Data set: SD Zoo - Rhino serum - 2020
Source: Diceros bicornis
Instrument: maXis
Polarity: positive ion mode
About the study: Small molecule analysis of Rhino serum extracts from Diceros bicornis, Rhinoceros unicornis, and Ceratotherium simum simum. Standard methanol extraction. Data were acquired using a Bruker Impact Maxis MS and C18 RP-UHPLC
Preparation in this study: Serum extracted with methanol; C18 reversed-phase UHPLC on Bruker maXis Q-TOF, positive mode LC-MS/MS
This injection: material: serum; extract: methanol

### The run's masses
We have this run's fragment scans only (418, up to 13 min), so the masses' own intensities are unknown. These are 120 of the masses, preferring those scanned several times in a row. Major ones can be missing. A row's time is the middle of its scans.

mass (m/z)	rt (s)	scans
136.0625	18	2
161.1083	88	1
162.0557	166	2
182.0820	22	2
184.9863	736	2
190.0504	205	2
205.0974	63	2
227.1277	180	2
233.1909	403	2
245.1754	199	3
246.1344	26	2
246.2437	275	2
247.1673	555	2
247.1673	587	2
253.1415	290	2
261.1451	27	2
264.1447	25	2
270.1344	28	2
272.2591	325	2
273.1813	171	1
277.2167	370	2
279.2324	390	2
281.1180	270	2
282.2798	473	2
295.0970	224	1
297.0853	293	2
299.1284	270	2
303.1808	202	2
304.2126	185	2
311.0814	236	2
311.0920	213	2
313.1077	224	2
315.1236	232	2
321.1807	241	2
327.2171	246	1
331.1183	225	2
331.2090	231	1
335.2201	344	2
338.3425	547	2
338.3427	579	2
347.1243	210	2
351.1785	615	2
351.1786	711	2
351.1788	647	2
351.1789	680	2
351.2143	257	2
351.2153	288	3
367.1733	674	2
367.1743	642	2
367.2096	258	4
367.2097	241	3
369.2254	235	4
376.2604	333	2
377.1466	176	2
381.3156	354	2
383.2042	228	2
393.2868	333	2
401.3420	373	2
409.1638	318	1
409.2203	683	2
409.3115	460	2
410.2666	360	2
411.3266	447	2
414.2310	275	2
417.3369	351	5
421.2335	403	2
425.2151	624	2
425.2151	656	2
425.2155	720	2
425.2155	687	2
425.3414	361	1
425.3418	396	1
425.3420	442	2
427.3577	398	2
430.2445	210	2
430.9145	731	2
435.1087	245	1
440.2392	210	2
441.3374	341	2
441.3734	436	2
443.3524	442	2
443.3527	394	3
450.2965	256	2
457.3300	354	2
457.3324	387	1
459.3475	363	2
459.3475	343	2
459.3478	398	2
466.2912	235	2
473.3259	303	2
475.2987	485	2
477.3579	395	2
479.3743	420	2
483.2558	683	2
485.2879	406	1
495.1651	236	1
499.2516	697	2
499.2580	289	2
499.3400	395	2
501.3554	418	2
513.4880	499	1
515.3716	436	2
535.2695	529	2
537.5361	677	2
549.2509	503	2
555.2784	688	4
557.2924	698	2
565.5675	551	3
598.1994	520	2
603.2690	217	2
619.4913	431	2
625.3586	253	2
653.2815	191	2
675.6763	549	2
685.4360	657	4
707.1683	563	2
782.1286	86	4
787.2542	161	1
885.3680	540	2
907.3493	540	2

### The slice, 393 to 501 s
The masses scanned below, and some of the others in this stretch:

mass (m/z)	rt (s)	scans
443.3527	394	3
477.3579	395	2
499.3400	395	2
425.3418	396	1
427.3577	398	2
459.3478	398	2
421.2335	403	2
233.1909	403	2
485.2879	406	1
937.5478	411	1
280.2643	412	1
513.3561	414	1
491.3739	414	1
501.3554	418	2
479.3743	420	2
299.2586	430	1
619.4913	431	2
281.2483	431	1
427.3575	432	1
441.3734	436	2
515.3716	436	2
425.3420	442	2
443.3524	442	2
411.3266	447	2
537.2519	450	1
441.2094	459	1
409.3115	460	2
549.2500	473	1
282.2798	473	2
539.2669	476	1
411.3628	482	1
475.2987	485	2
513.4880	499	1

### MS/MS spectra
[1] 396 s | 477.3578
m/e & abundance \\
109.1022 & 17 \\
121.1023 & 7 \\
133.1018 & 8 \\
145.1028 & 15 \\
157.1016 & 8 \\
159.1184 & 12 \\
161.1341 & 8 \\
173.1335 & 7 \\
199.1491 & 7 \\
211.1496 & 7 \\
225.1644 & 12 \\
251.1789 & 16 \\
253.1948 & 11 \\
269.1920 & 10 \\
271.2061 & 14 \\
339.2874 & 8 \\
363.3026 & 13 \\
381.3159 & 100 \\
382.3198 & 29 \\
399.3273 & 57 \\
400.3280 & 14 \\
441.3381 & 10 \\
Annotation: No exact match. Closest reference: 5beta-Bufol, CC(CCCC(C)(O)CO)C1CCC2C3C(O)CC4CC(O)CCC4(C)C3CC(O)C12C ([M+H-H2O]+ 435.3469), shifted by +42.0106 (+C2H2O). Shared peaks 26, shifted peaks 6. That gives C29H49O5+. The link is tentative.
Peak formulas, by exact mass: 109.1022 = C8H13+; 121.1023 = C9H13+; 133.1018 = C10H13+; 145.1028 = C11H13+; 157.1016 = C12H13+; 159.1184 = C12H15+; 161.1341 = C12H17+; 173.1335 = C13H17+; 199.1491 = C15H19+; 211.1496 = C16H19+; 225.1644 = C17H21+; 271.2061 = C19H27O+; 381.3159 = C27H41O+; 399.3273 = C27H43O2+ (loss of C2H6O3); 441.3381 = C29H45O3+ (loss of 2 H2O)

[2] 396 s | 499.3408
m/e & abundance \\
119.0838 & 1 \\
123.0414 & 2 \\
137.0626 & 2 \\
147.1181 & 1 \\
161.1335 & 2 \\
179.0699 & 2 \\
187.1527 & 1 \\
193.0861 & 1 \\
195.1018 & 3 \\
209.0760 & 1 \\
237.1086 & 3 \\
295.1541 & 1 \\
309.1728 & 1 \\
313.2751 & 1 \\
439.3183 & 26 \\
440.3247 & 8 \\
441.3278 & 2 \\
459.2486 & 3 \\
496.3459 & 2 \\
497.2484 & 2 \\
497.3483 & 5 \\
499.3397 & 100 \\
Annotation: Tentative composition C29H48NaO5+.
Peak formulas, by exact mass: 123.0414 = C5H8NaO2+; 147.1181 = C11H15+; 161.1335 = C12H17+; 179.0699 = C8H12NaO3+; 195.1018 = C11H15O3+; 309.1728 = C17H25O5+ (loss of C12H23Na); 313.2751 = C19H37O3+ (loss of C10H11NaO2); 439.3183 = C27H44NaO3+ (loss of C2H4O2); 499.3397 = precursor
Chance of each structure for C29H48O5 [M+Na]+: 0.12 CC(=O)OC1CCC(C)(C2CCC3(C)C(C(C)CCCC(C)C)CCC3C2CC(=O)O)C(=O)C1; 0.88 none of these

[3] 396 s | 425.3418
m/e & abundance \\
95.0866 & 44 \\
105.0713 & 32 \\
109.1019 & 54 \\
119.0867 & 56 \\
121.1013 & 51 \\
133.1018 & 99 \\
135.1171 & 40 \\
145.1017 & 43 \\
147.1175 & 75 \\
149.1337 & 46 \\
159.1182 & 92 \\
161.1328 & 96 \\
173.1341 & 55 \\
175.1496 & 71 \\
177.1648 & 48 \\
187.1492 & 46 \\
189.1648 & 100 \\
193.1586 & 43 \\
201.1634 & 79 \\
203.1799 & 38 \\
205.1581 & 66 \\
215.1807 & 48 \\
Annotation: Ion formula C29H45O2+; adduct and structure open.
Peak formulas, by exact mass: 95.0866 = C7H11+; 105.0713 = C8H9+; 109.1019 = C8H13+; 119.0867 = C9H11+; 121.1013 = C9H13+; 133.1018 = C10H13+; 135.1171 = C10H15+; 145.1017 = C11H13+; 147.1175 = C11H15+; 149.1337 = C11H17+; 159.1182 = C12H15+; 161.1328 = C12H17+; 173.1341 = C13H17+; 175.1496 = C13H19+; 177.1648 = C13H21+; 187.1492 = C14H19+; 189.1648 = C14H21+; 193.1586 = C13H21O+; 203.1799 = C15H23+; 215.1807 = C16H23+

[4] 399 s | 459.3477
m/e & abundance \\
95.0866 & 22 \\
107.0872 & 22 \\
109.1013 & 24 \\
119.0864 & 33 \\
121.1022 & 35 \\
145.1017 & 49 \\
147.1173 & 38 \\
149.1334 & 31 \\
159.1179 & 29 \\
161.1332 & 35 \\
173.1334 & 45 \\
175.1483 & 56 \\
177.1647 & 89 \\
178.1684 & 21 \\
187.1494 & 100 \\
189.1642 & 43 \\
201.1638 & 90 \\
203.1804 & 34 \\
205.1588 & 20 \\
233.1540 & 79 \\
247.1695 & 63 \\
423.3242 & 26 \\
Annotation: Likely formula C29H46O4 ([M+H]+, ion C29H47O4+).
Peak formulas, by exact mass: 95.0866 = C7H11+; 107.0872 = C8H11+; 109.1013 = C8H13+; 119.0864 = C9H11+; 121.1022 = C9H13+; 145.1017 = C11H13+; 147.1173 = C11H15+; 149.1334 = C11H17+; 159.1179 = C12H15+; 161.1332 = C12H17+; 173.1334 = C13H17+; 175.1483 = C13H19+; 177.1647 = C13H21+; 187.1494 = C14H19+; 189.1642 = C14H21+; 201.1638 = C15H21+; 203.1804 = C15H23+; 205.1588 = C14H21O+; 233.1540 = C15H21O2+; 247.1695 = C16H23O2+

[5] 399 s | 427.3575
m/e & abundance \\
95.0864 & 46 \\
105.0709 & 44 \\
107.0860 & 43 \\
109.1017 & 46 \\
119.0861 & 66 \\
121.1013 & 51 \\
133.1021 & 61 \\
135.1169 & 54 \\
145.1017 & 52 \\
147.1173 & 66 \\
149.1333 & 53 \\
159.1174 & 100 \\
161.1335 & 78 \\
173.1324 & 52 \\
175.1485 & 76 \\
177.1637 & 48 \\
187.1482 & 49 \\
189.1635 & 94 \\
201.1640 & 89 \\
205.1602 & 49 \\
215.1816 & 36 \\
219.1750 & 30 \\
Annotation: Ion formula C29H47O2+; adduct and structure open.
Peak formulas, by exact mass: 95.0864 = C7H11+; 105.0709 = C8H9+; 107.0860 = C8H11+; 109.1017 = C8H13+; 119.0861 = C9H11+; 121.1013 = C9H13+; 133.1021 = C10H13+; 135.1169 = C10H15+; 145.1017 = C11H13+; 147.1173 = C11H15+; 149.1333 = C11H17+; 159.1174 = C12H15+; 161.1335 = C12H17+; 173.1324 = C13H17+; 175.1485 = C13H19+; 177.1637 = C13H21+; 187.1482 = C14H19+; 201.1640 = C15H21+; 205.1602 = C14H21O+; 215.1816 = C16H23+; 219.1750 = C15H23O+

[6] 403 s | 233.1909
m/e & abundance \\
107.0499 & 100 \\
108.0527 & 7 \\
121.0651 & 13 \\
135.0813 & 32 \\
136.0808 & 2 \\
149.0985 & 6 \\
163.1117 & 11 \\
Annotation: Ion formula C16H25O+; adduct and structure open.
Peak formulas, by exact mass: 107.0499 = C7H7O+ (loss of C9H18); 121.0651 = C8H9O+ (loss of C8H16); 135.0813 = C9H11O+ (loss of C7H14); 163.1117 = C11H15O+ (loss of C5H10)

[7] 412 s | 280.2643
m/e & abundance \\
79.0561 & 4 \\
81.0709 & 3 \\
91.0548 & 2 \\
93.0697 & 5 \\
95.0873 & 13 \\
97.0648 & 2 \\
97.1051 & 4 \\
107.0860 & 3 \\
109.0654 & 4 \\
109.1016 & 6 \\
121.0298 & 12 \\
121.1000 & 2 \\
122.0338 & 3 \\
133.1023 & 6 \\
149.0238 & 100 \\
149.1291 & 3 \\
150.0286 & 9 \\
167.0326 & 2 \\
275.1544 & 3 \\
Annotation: Tentative composition C18H34NO+. This spectrum alone may not be enough to confirm it. Much of the strong signal is not assigned to this ion.

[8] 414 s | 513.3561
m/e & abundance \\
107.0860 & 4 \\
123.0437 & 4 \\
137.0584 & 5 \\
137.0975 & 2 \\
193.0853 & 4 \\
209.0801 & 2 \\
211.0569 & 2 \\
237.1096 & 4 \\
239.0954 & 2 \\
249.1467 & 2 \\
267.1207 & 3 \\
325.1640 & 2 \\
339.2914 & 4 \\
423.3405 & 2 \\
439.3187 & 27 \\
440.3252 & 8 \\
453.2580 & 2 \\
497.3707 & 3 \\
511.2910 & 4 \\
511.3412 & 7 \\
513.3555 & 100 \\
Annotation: Tentative composition C30H50NaO5+.
Peak formulas, by exact mass: 107.0860 = C8H11+; 123.0437 = C7H7O2+; 137.0584 = C6H10NaO2+; 137.0975 = C9H13O+; 193.0853 = C9H14NaO3+; 209.0801 = C9H14NaO4+; 237.1096 = C11H18NaO4+; 249.1467 = C13H22NaO3+; 267.1207 = C12H20NaO5+; 439.3187 = C27H44NaO3+ (loss of C3H6O2); 513.3555 = precursor

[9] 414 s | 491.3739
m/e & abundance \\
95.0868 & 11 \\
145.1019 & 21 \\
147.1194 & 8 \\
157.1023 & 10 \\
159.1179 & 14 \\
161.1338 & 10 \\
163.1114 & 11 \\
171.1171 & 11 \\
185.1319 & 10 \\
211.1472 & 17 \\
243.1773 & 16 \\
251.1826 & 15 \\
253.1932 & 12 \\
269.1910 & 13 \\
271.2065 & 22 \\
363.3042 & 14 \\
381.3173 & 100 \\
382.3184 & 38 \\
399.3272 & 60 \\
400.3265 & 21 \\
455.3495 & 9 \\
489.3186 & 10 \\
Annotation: Likely formula C30H50O5 ([M+H]+, ion C30H51O5+).
Peak formulas, by exact mass: 95.0868 = C7H11+; 145.1019 = C11H13+; 157.1023 = C12H13+; 159.1179 = C12H15+; 161.1338 = C12H17+; 171.1171 = C13H15+; 243.1773 = C17H23O+; 251.1826 = C19H23+; 269.1910 = C19H25O+; 271.2065 = C19H27O+; 381.3173 = C27H41O+; 399.3272 = C27H43O2+ (loss of C3H8O3)

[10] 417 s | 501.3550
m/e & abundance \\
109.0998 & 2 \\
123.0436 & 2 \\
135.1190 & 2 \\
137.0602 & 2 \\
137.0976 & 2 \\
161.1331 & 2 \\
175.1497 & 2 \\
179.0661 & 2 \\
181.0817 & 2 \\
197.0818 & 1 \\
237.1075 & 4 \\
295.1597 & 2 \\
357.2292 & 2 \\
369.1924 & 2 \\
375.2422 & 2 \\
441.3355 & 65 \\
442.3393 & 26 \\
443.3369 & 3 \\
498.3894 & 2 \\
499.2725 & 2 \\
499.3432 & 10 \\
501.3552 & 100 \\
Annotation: Likely formula C29H50O5 ([M+Na]+, ion C29H50NaO5+). Another ion of the same compound would help confirm this.
Peak formulas, by exact mass: 441.3355 = C27H46NaO3+ (loss of C2H4O2); 501.3552 = precursor

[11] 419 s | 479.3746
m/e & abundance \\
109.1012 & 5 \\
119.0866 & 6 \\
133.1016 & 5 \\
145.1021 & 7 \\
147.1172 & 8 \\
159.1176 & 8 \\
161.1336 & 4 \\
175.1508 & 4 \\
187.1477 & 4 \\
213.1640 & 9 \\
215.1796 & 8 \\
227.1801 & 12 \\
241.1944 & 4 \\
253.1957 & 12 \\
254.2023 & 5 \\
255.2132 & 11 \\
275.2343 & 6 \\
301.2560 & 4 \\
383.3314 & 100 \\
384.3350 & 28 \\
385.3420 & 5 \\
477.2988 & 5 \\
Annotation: Appears at about the same time as scan 10, and together they fit one molecule, C29H50O5, as [M+Na]+ there and [M+H]+ here. The ion is then C29H51O5+.
Peak formulas, by exact mass: 109.1012 = C8H13+; 119.0866 = C9H11+; 133.1016 = C10H13+; 145.1021 = C11H13+; 147.1172 = C11H15+; 159.1176 = C12H15+; 213.1640 = C16H21+; 215.1796 = C16H23+; 227.1801 = C17H23+; 253.1957 = C19H25+; 255.2132 = C19H27+; 301.2560 = C21H33O+ (loss of C8H18O4); 383.3314 = C27H43O+
Chance of each structure for C29H50O5 [M+H]+: 0.10 CC(=O)OC1CCC2(C)C(C1)CC(O)C1C2CC(O)C2(C)C(C(C)CCCC(C)CO)CCC12 (in silico); 0.09 CC(=O)OC1CC2CC(O)CCC2(C)C2CC(O)C3(C)C(C(C)CCCC(C)CO)CCC3C12 (in silico); 0.81 none of these

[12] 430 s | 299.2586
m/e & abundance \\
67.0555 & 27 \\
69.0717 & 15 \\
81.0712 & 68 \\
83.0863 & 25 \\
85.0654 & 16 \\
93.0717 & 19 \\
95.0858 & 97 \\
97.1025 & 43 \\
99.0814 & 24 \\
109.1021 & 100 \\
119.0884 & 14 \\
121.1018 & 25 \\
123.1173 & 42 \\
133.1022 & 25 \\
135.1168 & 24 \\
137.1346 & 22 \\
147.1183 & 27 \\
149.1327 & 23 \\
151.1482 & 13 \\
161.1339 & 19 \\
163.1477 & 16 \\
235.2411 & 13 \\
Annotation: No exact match. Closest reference: FA 18:2;O ([M+H]+ 297.2424), shifted by +2.0157 (+H2). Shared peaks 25, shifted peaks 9. Ion C18H35O3+, neutral C18H34O3. Suggests two more hydrogens (a reduced form). The link is tentative.
Peak formulas, by exact mass: 67.0555 = C5H7+; 81.0712 = C6H9+; 83.0863 = C6H11+; 85.0654 = C5H9O+; 95.0858 = C7H11+; 97.1025 = C7H13+; 99.0814 = C6H11O+; 109.1021 = C8H13+ (loss of C10H22O3); 121.1018 = C9H13+; 123.1173 = C9H15+ (loss of C9H20O3); 133.1022 = C10H13+; 135.1168 = C10H15+; 147.1183 = C11H15+; 149.1327 = C11H17+; 151.1482 = C11H19+ (loss of C7H16O3); 161.1339 = C12H17+

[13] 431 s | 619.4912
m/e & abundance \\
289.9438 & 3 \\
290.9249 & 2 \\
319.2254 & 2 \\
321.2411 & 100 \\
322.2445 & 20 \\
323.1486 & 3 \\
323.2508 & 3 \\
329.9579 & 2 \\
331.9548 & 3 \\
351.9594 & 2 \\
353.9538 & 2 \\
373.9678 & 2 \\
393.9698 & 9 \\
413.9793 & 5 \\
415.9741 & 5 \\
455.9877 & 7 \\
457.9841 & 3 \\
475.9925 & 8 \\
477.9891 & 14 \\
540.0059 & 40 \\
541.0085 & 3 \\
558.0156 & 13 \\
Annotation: Appears at about the same time as scan 12, and the two masses fit one molecule, C18H34O3, as [M+H]+ there and [2M+Na]+ here. That would make the ion C36H68NaO6+.
Peak formulas, by exact mass: 321.2411 = C18H34NaO3+

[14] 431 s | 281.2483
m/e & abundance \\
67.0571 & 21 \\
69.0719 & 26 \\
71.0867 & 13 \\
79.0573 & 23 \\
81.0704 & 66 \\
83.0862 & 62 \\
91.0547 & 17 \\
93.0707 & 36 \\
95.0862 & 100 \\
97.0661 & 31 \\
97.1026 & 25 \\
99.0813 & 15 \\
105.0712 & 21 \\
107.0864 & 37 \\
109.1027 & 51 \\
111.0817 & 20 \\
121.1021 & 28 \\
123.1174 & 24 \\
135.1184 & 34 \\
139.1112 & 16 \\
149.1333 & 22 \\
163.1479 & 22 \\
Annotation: Elutes with scan 12, and together they fit one molecule, C18H34O3, as [M+H]+ there and [M+H-H2O]+ here. The ion is then C18H33O2+.
Peak formulas, by exact mass: 71.0867 = C5H11+; 81.0704 = C6H9+; 83.0862 = C6H11+ (loss of C12H22O2); 91.0547 = C7H7+; 93.0707 = C7H9+ (loss of C11H24O2); 95.0862 = C7H11+ (loss of C11H22O2); 97.0661 = C6H9O+ (loss of C12H24O); 97.1026 = C7H13+ (loss of C11H20O2); 99.0813 = C6H11O+ (loss of C12H22O); 105.0712 = C8H9+; 107.0864 = C8H11+ (loss of C10H22O2); 109.1027 = C8H13+ (loss of C10H20O2); 111.0817 = C7H11O+ (loss of C11H22O); 121.1021 = C9H13+ (loss of C9H20O2); 123.1174 = C9H15+ (loss of C9H18O2); 135.1184 = C10H15+ (loss of C8H18O2); 149.1333 = C11H17+ (loss of C7H16O2)

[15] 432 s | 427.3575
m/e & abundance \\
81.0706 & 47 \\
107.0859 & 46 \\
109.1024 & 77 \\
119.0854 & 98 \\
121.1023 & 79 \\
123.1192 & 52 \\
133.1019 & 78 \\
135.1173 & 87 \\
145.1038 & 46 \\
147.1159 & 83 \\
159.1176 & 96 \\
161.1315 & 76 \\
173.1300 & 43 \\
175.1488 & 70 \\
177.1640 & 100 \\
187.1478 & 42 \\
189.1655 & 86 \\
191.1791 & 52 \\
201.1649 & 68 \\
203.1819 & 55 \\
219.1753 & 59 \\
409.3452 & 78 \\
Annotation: Ion formula C29H47O2+; adduct and structure open.
Peak formulas, by exact mass: 81.0706 = C6H9+; 107.0859 = C8H11+; 109.1024 = C8H13+; 119.0854 = C9H11+; 121.1023 = C9H13+; 133.1019 = C10H13+; 135.1173 = C10H15+; 159.1176 = C12H15+; 175.1488 = C13H19+; 177.1640 = C13H21+; 189.1655 = C14H21+; 201.1649 = C15H21+; 203.1819 = C15H23+; 219.1753 = C15H23O+

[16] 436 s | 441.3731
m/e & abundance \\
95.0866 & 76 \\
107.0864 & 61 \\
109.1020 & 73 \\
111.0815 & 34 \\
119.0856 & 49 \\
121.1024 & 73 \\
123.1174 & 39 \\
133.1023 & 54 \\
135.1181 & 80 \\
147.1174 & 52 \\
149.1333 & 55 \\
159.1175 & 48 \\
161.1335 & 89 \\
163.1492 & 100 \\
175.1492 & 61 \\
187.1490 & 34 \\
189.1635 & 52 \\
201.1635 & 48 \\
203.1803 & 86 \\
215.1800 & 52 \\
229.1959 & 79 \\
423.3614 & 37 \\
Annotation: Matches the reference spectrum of Soyaspongenol C. Formula C30H48O2, ion [M+H]+, structure C12CC(C)(C)C=CC1(C)CCC1(C)C2=CCC2C3(C)CCC(O)C(C)(CO)C3CCC21C.
Peak formulas, by exact mass: 95.0866 = C7H11+; 107.0864 = C8H11+; 109.1020 = C8H13+; 111.0815 = C7H11O+; 119.0856 = C9H11+; 121.1024 = C9H13+; 123.1174 = C9H15+; 133.1023 = C10H13+; 135.1181 = C10H15+; 147.1174 = C11H15+; 149.1333 = C11H17+; 159.1175 = C12H15+; 161.1335 = C12H17+; 163.1492 = C12H19+; 175.1492 = C13H19+; 187.1490 = C14H19+; 203.1803 = C15H23+; 215.1800 = C16H23+; 229.1959 = C17H25+

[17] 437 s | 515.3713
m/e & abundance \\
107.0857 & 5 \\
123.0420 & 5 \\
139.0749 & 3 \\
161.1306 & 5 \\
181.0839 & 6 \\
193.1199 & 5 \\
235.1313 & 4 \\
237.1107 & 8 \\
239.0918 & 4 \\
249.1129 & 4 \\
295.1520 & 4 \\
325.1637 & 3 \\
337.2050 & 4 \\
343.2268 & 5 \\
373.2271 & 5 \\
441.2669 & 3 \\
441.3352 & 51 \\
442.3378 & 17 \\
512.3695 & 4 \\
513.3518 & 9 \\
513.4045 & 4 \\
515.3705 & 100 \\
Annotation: Tentative composition C30H52NaO5+.
Peak formulas, by exact mass: 107.0857 = C8H11+; 123.0420 = C5H8NaO2+; 139.0749 = C6H12NaO2+; 181.0839 = C8H14NaO3+; 193.1199 = C10H18NaO2+; 235.1313 = C12H20NaO3+; 237.1107 = C11H18NaO4+; 295.1520 = C14H24NaO5+; 337.2050 = C19H29O5+ (loss of C11H23Na); 343.2268 = C20H32NaO3+ (loss of C10H20O2); 441.3352 = C27H46NaO3+ (loss of C3H6O2); 515.3705 = precursor

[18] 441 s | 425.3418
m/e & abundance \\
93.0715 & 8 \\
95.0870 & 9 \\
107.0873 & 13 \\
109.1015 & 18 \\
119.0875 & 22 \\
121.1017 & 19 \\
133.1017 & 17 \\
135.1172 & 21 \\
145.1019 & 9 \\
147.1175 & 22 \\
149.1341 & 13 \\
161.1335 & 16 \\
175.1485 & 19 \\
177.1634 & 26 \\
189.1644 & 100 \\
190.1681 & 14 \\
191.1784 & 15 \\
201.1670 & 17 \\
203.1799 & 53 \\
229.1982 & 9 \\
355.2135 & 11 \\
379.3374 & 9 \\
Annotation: Ion formula C29H45O2+; adduct and structure open. Class: Prenol lipids.
Peak formulas, by exact mass: 93.0715 = C7H9+; 95.0870 = C7H11+; 109.1015 = C8H13+; 121.1017 = C9H13+; 133.1017 = C10H13+; 135.1172 = C10H15+; 145.1019 = C11H13+; 147.1175 = C11H15+; 149.1341 = C11H17+; 161.1335 = C12H17+; 175.1485 = C13H19+; 189.1644 = C14H21+; 203.1799 = C15H23+; 379.3374 = C28H43+ (loss of CH2O2)

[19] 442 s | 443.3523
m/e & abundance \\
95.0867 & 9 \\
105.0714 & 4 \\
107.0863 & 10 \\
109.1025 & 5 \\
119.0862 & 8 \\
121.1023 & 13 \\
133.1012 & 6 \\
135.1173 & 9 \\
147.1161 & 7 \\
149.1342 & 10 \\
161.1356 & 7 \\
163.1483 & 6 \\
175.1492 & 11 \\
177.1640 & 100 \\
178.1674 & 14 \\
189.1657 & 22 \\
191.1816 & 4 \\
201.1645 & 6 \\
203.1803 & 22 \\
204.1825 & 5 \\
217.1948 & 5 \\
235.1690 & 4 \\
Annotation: Likely formula C29H46O3 ([M+H]+, ion C29H47O3+). Class: Prenol lipids.
Peak formulas, by exact mass: 95.0867 = C7H11+; 105.0714 = C8H9+; 107.0863 = C8H11+; 109.1025 = C8H13+; 119.0862 = C9H11+; 121.1023 = C9H13+; 133.1012 = C10H13+; 135.1173 = C10H15+; 149.1342 = C11H17+; 163.1483 = C12H19+; 175.1492 = C13H19+; 177.1640 = C13H21+; 189.1657 = C14H21+; 191.1816 = C14H23+; 201.1645 = C15H21+; 203.1803 = C15H23+

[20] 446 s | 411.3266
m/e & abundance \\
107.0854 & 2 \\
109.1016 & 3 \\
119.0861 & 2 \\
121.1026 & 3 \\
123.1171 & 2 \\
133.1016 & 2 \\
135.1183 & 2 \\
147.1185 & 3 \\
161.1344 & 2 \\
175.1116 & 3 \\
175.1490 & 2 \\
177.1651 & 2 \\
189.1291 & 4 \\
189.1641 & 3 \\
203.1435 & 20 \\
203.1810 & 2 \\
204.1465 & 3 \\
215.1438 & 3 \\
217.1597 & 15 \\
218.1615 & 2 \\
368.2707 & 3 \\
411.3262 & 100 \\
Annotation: Ion formula C28H43O2+; adduct and structure open.
Peak formulas, by exact mass: 107.0854 = C8H11+; 109.1016 = C8H13+; 119.0861 = C9H11+; 121.1026 = C9H13+; 123.1171 = C9H15+; 133.1016 = C10H13+; 135.1183 = C10H15+; 147.1185 = C11H15+; 161.1344 = C12H17+; 175.1116 = C12H15O+; 175.1490 = C13H19+; 177.1651 = C13H21+; 189.1291 = C13H17O+; 189.1641 = C14H21+; 203.1435 = C14H19O+; 203.1810 = C15H23+; 215.1438 = C15H19O+ (loss of C13H24O); 217.1597 = C15H21O+ (loss of C13H22O); 368.2707 = C25H36O2+•; 411.3262 = precursor

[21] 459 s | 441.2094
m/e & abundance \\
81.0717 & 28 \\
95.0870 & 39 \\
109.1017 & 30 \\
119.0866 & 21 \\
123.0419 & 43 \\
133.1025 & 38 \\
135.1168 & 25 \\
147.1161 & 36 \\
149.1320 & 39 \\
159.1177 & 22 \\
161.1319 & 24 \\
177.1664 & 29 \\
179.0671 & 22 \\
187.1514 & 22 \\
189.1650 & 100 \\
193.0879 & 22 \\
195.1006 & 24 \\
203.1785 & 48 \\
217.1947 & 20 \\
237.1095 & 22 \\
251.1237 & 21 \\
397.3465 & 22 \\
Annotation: Small ions: 159.1177 C12H15+, 133.1025 C10H13+, 119.0866 C9H11+, 109.1017 C8H13+, 95.0870 C7H11+. No confident formula. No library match.

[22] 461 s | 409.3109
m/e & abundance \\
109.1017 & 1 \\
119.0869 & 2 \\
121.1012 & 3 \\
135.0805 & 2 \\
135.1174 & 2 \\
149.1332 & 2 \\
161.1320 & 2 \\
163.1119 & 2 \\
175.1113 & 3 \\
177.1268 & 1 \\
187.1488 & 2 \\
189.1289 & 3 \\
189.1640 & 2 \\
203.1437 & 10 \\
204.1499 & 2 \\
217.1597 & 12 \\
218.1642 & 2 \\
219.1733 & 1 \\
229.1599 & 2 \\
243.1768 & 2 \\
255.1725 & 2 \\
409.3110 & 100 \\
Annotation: Likely formula C28H40O2 ([M+H]+, ion C28H41O2+).
Peak formulas, by exact mass: 109.1017 = C8H13+; 119.0869 = C9H11+; 121.1012 = C9H13+; 135.0805 = C9H11O+; 135.1174 = C10H15+; 149.1332 = C11H17+; 163.1119 = C11H15O+; 187.1488 = C14H19+; 189.1289 = C13H17O+; 189.1640 = C14H21+; 203.1437 = C14H19O+; 217.1597 = C15H21O+ (loss of C13H20O); 229.1599 = C16H21O+ (loss of C12H20O); 243.1768 = C17H23O+ (loss of C11H18O); 409.3110 = precursor
Chance of each structure for C28H40O2 [M+H]+: 0.25 CC1CC(=O)CC2(C)C1CCC1(C)C2CC=C2C3=C(CCC(C)(C)C3=O)CCC21C; 0.13 CC1(C)CC(=O)C2=C(C1)C1=CCC3C(C)(CCC4C(C)(C)C(=O)CCC43C)C1CC2; 0.62 none of these

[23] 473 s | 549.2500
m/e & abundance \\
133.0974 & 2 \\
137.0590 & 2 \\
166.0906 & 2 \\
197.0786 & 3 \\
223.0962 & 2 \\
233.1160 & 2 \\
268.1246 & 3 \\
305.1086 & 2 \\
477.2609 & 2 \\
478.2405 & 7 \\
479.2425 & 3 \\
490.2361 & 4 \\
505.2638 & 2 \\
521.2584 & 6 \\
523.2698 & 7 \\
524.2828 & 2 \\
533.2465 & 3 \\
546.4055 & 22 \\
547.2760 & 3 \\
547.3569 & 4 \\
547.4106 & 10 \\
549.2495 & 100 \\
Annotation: Neutral losses: CO to 521.2584. Small ions: 133.0974 C5H13N2O2+. No confident formula. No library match.

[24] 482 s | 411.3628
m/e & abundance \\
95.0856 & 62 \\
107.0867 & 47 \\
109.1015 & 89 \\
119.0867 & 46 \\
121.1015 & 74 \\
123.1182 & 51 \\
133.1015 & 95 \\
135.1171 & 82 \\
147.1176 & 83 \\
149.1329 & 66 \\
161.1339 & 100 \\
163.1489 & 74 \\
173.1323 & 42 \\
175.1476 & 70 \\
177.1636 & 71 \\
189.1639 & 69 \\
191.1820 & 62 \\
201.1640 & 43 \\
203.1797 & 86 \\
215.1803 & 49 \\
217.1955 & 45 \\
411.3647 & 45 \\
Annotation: Likely formula C29H46O ([M+H]+, ion C29H47O+).
Peak formulas, by exact mass: 95.0856 = C7H11+; 107.0867 = C8H11+; 109.1015 = C8H13+; 119.0867 = C9H11+; 121.1015 = C9H13+; 123.1182 = C9H15+; 133.1015 = C10H13+; 135.1171 = C10H15+; 147.1176 = C11H15+; 149.1329 = C11H17+; 161.1339 = C12H17+; 163.1489 = C12H19+; 189.1639 = C14H21+; 201.1640 = C15H21+; 203.1797 = C15H23+; 215.1803 = C16H23+ (loss of C13H24O); 217.1955 = C16H25+ (loss of C13H22O); 411.3647 = precursor
Chance of each structure for C29H46O [M+H]+: 0.29 CC1(C)CCC2CCC3(C)C(=CCC4C5(C)CCC(=O)C(C)(C)C5CCC43C)C2C1; 0.03 CC1CCC2(C)CCC3(C)C(=CCC4C5(C)CCC(=O)C(C)C5CCC43C)C2C1C; 0.68 none of these

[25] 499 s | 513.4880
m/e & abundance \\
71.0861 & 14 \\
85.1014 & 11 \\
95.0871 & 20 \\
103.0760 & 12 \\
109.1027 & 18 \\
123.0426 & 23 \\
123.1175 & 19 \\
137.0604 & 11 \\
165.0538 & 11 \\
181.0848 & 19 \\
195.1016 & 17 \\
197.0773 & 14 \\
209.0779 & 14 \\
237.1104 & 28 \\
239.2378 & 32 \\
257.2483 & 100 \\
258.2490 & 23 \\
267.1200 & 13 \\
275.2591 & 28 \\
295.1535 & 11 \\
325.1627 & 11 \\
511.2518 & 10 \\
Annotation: Tentative composition C32H65O4+. Class: Glycerolipids.
Peak formulas, by exact mass: 71.0861 = C5H11+; 85.1014 = C6H13+; 95.0871 = C7H11+; 103.0760 = C5H11O2+; 109.1027 = C8H13+; 123.1175 = C9H15+; 239.2378 = C16H31O+; 257.2483 = C16H33O2+; 275.2591 = C16H35O3+

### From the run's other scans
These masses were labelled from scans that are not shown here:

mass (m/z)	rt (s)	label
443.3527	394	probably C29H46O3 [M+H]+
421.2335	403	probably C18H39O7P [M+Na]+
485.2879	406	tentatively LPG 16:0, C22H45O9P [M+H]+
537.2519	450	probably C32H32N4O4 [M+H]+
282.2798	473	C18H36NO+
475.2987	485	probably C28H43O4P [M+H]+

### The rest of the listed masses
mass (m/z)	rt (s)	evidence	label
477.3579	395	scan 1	C29H49O5+
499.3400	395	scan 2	tentatively C29H48NaO5+
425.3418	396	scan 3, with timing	probably [M+H-H2O]+ of the molecule that gives 443.3527 (C29H46O3)
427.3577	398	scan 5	C29H47O2+
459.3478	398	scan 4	probably C29H46O4 [M+H]+
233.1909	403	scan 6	C16H25O+
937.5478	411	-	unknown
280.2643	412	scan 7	tentatively C18H34NO+ (the spectrum may be mixed)
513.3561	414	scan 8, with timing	probably [M+Na]+ of the molecule that gives 491.3739 (C30H50O5)
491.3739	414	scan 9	probably C30H50O5 [M+H]+
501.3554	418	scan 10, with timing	probably [M+Na]+ of the molecule that gives 479.3743 (C29H50O5)
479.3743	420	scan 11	probably C29H50O5 [M+H]+
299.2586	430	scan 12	probably C18H34O3 [M+H]+
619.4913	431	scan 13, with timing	probably [2M+Na]+ of the molecule that gives 299.2586 (C18H34O3)
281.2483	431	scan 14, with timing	probably [M+H-H2O]+ of the molecule that gives 299.2586 (C18H34O3)
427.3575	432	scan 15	C29H47O2+
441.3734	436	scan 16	putatively Soyaspongenol C, C30H48O2 [M+H]+
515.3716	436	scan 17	tentatively C30H52NaO5+
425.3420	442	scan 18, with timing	probably [M+H-H2O]+ of the molecule that gives 443.3524 (C29H46O3)
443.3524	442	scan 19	probably C29H46O3 [M+H]+
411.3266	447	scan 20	C28H43O2+
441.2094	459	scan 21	unknown
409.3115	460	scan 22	probably C28H40O2 [M+H]+
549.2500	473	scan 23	unknown
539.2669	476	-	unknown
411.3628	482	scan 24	probably C29H46O [M+H]+
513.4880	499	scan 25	tentatively C32H65O4+

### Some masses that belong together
- At 394 s, 2 masses probably come from one molecule, C29H46O3: 443.3527 [M+H]+ and 425.3418 [M+H-H2O]+.
- At 414 s, 2 masses probably come from one molecule, C30H50O5: 491.3739 [M+H]+ and 513.3561 [M+Na]+.
- At 420 s, 2 masses probably come from one molecule, C29H50O5: 479.3743 [M+H]+ and 501.3554 [M+Na]+.
- At 430 s, 3 masses probably come from one molecule, C18H34O3: 299.2586 [M+H]+, 281.2483 [M+H-H2O]+ and 619.4913 [2M+Na]+.
- At 442 s, 2 masses probably come from one molecule, C29H46O3: 443.3524 [M+H]+ and 425.3420 [M+H-H2O]+.